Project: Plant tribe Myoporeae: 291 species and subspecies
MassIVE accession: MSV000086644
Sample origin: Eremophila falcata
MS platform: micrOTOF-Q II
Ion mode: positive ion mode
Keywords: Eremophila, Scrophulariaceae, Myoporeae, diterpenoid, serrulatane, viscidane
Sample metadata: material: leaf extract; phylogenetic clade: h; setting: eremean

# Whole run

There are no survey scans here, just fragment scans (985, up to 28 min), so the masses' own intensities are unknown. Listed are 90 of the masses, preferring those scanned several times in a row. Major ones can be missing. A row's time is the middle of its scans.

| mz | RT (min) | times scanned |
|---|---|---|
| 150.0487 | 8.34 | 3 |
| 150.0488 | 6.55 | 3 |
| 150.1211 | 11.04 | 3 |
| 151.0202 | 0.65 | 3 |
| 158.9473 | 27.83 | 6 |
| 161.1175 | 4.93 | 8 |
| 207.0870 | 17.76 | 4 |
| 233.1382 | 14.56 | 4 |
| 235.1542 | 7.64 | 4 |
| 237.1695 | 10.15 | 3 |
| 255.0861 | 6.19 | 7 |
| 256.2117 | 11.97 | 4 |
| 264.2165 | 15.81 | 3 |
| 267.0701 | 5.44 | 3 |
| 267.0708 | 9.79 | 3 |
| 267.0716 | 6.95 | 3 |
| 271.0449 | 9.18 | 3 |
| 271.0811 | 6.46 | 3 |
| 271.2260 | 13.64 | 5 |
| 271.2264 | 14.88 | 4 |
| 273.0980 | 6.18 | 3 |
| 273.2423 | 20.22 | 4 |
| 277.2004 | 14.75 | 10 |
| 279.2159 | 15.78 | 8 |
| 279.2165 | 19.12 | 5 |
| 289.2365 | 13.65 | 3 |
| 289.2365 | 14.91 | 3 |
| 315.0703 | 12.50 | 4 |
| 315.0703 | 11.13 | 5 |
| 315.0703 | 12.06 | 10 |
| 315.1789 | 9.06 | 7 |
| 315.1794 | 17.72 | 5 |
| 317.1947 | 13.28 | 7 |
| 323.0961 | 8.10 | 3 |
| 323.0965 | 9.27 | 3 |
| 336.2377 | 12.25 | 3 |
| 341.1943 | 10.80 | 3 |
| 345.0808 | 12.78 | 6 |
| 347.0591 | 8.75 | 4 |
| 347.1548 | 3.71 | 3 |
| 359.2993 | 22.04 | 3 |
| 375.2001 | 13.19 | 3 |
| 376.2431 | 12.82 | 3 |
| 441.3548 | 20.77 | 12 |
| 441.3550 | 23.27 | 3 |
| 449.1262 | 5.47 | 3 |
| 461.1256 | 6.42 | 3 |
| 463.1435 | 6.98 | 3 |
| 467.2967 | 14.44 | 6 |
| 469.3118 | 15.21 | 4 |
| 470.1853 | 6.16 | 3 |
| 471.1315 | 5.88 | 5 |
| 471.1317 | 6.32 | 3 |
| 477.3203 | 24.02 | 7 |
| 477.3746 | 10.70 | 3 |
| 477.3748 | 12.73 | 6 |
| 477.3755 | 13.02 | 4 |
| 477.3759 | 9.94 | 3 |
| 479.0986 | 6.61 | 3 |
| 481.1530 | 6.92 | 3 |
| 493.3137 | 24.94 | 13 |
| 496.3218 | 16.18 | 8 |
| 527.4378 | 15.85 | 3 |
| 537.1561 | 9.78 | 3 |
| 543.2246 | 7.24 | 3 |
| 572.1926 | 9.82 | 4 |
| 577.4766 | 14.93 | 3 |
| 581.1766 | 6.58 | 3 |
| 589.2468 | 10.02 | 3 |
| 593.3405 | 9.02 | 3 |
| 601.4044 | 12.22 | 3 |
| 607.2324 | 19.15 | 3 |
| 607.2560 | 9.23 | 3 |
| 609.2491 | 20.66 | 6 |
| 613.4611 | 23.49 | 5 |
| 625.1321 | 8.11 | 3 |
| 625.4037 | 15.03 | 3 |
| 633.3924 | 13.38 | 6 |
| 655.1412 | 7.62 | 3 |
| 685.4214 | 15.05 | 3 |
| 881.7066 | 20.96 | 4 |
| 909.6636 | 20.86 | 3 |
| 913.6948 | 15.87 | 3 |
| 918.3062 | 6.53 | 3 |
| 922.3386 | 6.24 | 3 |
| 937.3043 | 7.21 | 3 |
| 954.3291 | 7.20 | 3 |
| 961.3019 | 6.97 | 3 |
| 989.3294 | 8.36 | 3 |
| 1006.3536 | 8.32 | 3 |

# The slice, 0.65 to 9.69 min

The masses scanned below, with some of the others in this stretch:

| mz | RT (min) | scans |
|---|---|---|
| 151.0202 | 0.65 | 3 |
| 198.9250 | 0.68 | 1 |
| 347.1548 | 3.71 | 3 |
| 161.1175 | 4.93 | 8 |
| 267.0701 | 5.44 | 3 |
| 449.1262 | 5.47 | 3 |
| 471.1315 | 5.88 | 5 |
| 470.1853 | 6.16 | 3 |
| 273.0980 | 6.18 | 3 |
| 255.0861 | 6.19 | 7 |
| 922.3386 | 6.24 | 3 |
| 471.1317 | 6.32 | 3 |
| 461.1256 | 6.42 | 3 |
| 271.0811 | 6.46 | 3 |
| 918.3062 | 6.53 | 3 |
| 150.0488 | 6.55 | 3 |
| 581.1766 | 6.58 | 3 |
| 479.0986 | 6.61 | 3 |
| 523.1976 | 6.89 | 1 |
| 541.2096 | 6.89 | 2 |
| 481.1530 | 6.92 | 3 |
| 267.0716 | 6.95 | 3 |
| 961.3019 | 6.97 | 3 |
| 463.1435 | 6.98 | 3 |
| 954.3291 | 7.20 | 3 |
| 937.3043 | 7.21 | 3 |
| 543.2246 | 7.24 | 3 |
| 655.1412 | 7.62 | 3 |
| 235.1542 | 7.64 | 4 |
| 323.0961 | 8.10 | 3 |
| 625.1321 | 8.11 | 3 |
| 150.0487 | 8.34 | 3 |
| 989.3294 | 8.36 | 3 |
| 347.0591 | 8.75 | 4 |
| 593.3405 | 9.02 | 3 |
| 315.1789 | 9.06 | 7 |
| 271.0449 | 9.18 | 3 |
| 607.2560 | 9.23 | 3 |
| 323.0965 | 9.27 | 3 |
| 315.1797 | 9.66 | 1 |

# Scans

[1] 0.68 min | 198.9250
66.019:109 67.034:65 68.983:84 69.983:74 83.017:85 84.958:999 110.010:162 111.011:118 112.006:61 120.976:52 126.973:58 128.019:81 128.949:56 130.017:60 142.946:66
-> Likely inorganic or metal-containing ion. This scan alone may not settle the call.

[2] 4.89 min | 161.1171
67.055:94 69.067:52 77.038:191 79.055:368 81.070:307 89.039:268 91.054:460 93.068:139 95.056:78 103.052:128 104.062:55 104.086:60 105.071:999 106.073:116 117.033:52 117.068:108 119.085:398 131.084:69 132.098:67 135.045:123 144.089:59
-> Composition C8H17O3+; not identified further. This scan alone may not settle the call.

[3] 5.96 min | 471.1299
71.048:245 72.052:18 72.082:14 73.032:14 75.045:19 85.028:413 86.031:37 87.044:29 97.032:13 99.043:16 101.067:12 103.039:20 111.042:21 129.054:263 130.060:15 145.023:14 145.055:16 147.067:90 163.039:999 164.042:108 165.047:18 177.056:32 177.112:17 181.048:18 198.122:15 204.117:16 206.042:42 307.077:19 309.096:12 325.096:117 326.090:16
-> Likely metal adduct ion.

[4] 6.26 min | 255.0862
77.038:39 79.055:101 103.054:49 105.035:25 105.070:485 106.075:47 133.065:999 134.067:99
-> Best ion formula, uncertain: C12H15O6+.
Peak assignments:
- m/z 133.065 C9H9O+
- m/z 105.070 C8H9+
- m/z 103.054 C8H7+
- m/z 79.055 C6H7+

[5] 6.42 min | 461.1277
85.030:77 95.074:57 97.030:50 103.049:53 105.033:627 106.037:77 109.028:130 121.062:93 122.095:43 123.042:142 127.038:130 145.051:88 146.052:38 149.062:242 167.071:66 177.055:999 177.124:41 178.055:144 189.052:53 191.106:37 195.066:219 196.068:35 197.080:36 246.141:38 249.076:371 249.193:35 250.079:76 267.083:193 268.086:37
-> Likely formula C19H24O13 ([M+H]+, ion C19H25O13+).
Peak assignments:
- m/z 267.083 C13H15O6+
- m/z 249.076 C13H13O5+
- m/z 195.066 C10H11O4+
- m/z 189.052 C11H9O3+
- m/z 177.055 C10H9O3+
- m/z 167.071 C9H11O3+
- m/z 145.051 C6H9O4+
- m/z 127.038 C6H7O3+
- m/z 109.028 C6H5O2+
- m/z 105.033 C7H5O+
- m/z 85.030 C4H5O2+

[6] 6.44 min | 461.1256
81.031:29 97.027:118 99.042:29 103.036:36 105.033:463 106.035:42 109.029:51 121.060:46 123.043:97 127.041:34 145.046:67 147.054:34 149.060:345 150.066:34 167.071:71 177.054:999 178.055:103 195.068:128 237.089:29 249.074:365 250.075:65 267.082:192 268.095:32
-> Likely formula C19H24O13 ([M+H]+, ion C19H25O13+).
Peak assignments:
- m/z 249.074 C13H13O5+
- m/z 177.054 C10H9O3+
- m/z 167.071 C9H11O3+
- m/z 149.060 C9H9O2+
- m/z 123.043 C7H7O2+
- m/z 109.029 C6H5O2+
- m/z 105.033 C7H5O+
- m/z 97.027 C5H5O2+

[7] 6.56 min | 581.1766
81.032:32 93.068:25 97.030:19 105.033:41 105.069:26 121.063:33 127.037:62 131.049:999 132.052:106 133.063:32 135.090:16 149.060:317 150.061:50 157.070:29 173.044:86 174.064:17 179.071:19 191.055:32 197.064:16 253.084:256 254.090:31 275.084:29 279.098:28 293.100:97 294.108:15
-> Best ion formula, uncertain: C27H33O14+.
Peak assignments:
- m/z 293.100 C15H17O6+
- m/z 253.084 C16H13O3+
- m/z 173.044 C7H9O5+
- m/z 149.060 C9H9O2+
- m/z 131.049 C9H7O+
- m/z 105.033 C7H5O+

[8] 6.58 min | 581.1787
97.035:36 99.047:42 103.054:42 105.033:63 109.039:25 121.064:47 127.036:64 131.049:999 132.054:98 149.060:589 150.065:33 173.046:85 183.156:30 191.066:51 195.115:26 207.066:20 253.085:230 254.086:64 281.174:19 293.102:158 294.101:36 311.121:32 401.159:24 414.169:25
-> Best ion formula, uncertain: C27H33O14+.
Peak assignments:
- m/z 293.102 C15H17O6+
- m/z 253.085 C16H13O3+
- m/z 149.060 C9H9O2+
- m/z 131.049 C9H7O+
- m/z 121.064 C8H9O+
- m/z 105.033 C7H5O+
- m/z 103.054 C8H7+

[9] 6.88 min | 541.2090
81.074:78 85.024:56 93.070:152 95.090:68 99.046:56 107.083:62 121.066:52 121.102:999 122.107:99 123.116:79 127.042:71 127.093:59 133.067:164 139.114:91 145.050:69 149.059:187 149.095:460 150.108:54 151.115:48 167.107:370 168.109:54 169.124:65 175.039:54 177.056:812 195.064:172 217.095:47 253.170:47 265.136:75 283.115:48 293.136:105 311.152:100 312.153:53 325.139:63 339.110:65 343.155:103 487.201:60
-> Best ion formula, uncertain: C22H37O15+. Another ion of the same compound would help confirm this.
Peak assignments:
- m/z 487.201 C19H35O14+ (loss of C3H2O)
- m/z 343.155 C20H23O5+
- m/z 311.152 C16H23O6+
- m/z 293.136 C16H21O5+
- m/z 195.064 C10H11O4+
- m/z 177.056 C10H9O3+
- m/z 175.039 C10H7O3+
- m/z 169.124 C10H17O2+
- m/z 167.107 C10H15O2+
- m/z 149.095 C10H13O+
- m/z 149.059 C9H9O2+
- m/z 145.050 C6H9O4+
- m/z 123.116 C9H15+
- m/z 121.102 C9H13+
- m/z 121.066 C8H9O+
- m/z 99.046 C5H7O2+
- m/z 93.070 C7H9+

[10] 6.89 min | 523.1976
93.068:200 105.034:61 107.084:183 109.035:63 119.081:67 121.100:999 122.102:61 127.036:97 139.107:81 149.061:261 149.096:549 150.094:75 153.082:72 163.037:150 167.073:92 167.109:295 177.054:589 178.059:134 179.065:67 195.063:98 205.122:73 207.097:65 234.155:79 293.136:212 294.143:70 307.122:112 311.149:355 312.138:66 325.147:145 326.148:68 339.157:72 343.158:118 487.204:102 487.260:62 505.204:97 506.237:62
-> Likely formula C22H34O14 ([M+H]+, ion C22H35O14+).
Peak assignments:
- m/z 343.158 C13H27O10+
- m/z 339.157 C21H23O4+
- m/z 311.149 C16H23O6+
- m/z 293.136 C16H21O5+
- m/z 205.122 C13H17O2+
- m/z 195.063 C10H11O4+
- m/z 177.054 C10H9O3+
- m/z 149.096 C10H13O+
- m/z 121.100 C9H13+
- m/z 107.084 C8H11+
- m/z 105.034 C7H5O+
- m/z 93.068 C7H9+

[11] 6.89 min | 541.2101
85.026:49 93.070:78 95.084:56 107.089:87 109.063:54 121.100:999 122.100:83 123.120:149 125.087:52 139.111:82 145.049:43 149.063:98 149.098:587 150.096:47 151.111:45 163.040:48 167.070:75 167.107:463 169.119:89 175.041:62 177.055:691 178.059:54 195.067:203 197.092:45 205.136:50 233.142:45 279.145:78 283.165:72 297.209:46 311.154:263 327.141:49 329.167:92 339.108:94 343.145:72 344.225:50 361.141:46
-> Best ion formula, uncertain: C22H37O15+. Another ion of the same compound would help confirm this.
Peak assignments:
- m/z 327.141 C16H23O7+
- m/z 297.209 C17H29O4+
- m/z 279.145 C12H23O7+
- m/z 195.067 C10H11O4+
- m/z 177.055 C10H9O3+
- m/z 175.041 C10H7O3+
- m/z 167.107 C10H15O2+
- m/z 167.070 C9H11O3+
- m/z 163.040 C9H7O3+
- m/z 151.111 C10H15O+
- m/z 145.049 C6H9O4+
- m/z 139.111 C9H15O+
- m/z 121.100 C9H13+
- m/z 95.084 C7H11+
- m/z 93.070 C7H9+

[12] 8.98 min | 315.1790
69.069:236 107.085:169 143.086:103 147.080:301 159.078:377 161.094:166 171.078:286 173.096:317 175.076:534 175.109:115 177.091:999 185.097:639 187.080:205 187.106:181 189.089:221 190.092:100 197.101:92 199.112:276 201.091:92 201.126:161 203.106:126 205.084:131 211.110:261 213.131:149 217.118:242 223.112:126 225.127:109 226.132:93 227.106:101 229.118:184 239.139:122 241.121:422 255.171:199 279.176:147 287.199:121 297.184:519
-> Probably not a sample metabolite as such: calcium adduct ion, CaC14H31N2OS+.

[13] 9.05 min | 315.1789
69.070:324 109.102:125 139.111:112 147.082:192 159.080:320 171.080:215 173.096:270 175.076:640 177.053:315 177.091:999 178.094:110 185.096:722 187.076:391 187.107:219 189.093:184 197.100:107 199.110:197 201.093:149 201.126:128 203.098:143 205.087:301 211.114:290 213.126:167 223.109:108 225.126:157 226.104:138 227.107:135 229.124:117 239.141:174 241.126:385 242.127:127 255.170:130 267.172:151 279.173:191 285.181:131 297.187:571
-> Probably not a sample metabolite as such: calcium adduct ion, CaC14H31N2OS+.

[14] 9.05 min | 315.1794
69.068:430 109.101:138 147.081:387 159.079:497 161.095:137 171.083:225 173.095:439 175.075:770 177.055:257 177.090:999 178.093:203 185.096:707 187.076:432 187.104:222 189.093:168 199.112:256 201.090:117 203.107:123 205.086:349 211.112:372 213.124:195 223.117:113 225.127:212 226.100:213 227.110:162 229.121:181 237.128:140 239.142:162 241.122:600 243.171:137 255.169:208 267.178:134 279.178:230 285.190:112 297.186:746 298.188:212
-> Probably not a sample metabolite as such: calcium adduct ion, CaC14H31N2OS+.

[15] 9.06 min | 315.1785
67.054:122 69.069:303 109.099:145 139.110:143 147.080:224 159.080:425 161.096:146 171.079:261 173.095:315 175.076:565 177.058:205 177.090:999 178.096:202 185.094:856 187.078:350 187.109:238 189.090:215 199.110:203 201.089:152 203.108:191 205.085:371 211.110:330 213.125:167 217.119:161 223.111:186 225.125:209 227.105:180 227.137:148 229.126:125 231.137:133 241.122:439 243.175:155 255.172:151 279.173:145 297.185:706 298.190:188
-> Probably not a sample metabolite as such: calcium adduct ion, CaC14H31N2OS+.

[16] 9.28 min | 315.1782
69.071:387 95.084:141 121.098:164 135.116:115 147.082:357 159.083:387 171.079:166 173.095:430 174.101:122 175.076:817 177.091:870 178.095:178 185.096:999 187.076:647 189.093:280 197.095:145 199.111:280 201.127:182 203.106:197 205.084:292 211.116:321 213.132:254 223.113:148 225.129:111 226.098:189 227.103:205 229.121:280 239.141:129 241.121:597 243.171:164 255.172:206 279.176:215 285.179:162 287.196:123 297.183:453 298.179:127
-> Probably not a sample metabolite as such: calcium adduct ion, CaC14H31N2OS+.

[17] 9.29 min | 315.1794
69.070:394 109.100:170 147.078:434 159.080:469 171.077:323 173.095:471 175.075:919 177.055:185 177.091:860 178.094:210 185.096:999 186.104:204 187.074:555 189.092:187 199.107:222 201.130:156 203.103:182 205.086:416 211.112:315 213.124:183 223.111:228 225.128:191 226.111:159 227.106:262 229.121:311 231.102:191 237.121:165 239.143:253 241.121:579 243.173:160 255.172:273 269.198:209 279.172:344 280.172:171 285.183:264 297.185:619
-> Probably not a sample metabolite as such: calcium adduct ion, CaC14H31N2OS+.

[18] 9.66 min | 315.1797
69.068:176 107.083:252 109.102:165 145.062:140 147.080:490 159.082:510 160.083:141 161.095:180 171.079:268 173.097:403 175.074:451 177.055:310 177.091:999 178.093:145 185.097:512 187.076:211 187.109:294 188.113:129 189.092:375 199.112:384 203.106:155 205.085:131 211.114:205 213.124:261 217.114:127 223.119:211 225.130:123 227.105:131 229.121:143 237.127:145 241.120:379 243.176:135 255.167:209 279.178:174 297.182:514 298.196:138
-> Probably not a sample metabolite as such: calcium adduct ion, CaC14H31N2OS+.

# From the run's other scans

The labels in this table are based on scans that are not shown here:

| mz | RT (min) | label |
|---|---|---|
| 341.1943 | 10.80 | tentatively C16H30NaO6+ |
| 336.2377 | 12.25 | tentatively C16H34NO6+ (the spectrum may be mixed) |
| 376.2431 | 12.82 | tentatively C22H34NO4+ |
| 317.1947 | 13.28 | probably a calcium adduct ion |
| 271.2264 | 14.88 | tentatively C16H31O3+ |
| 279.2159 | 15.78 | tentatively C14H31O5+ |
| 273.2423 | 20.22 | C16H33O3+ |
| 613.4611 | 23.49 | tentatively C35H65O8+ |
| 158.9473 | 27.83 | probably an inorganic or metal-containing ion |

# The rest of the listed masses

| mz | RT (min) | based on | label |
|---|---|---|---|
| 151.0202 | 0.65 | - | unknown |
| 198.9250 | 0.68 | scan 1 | probably an inorganic or metal-containing ion |
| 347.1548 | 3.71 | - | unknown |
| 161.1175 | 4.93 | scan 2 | probably C8H17O3+ |
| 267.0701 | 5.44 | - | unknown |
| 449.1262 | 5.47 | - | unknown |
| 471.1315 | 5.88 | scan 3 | probably a metal adduct ion |
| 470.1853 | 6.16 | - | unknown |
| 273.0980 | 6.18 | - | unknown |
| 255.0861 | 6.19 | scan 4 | tentatively C12H15O6+ |
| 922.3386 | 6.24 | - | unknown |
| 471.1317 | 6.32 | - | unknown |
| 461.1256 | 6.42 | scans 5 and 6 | probably C19H24O13 [M+H]+ |
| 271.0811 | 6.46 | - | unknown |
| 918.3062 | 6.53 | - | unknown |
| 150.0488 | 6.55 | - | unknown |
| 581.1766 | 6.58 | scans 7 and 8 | tentatively C27H33O14+ |
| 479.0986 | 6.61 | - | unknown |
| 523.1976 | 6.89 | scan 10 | probably C22H34O14 [M+H]+ |
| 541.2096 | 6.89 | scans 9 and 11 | tentatively C22H37O15+ |
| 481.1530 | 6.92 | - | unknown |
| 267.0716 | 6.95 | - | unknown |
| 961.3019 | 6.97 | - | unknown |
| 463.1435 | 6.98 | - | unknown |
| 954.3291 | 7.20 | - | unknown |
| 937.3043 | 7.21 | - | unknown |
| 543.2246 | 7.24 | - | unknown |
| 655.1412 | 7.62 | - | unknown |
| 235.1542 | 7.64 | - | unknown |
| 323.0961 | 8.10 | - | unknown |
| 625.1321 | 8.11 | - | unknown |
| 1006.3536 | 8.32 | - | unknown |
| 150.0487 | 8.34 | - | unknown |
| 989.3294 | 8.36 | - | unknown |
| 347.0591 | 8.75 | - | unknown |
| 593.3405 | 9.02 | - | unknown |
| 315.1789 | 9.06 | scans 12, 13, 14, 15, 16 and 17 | probably a calcium adduct ion |
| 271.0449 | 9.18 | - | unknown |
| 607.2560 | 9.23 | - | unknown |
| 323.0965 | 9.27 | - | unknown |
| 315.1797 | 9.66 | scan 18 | probably a calcium adduct ion |
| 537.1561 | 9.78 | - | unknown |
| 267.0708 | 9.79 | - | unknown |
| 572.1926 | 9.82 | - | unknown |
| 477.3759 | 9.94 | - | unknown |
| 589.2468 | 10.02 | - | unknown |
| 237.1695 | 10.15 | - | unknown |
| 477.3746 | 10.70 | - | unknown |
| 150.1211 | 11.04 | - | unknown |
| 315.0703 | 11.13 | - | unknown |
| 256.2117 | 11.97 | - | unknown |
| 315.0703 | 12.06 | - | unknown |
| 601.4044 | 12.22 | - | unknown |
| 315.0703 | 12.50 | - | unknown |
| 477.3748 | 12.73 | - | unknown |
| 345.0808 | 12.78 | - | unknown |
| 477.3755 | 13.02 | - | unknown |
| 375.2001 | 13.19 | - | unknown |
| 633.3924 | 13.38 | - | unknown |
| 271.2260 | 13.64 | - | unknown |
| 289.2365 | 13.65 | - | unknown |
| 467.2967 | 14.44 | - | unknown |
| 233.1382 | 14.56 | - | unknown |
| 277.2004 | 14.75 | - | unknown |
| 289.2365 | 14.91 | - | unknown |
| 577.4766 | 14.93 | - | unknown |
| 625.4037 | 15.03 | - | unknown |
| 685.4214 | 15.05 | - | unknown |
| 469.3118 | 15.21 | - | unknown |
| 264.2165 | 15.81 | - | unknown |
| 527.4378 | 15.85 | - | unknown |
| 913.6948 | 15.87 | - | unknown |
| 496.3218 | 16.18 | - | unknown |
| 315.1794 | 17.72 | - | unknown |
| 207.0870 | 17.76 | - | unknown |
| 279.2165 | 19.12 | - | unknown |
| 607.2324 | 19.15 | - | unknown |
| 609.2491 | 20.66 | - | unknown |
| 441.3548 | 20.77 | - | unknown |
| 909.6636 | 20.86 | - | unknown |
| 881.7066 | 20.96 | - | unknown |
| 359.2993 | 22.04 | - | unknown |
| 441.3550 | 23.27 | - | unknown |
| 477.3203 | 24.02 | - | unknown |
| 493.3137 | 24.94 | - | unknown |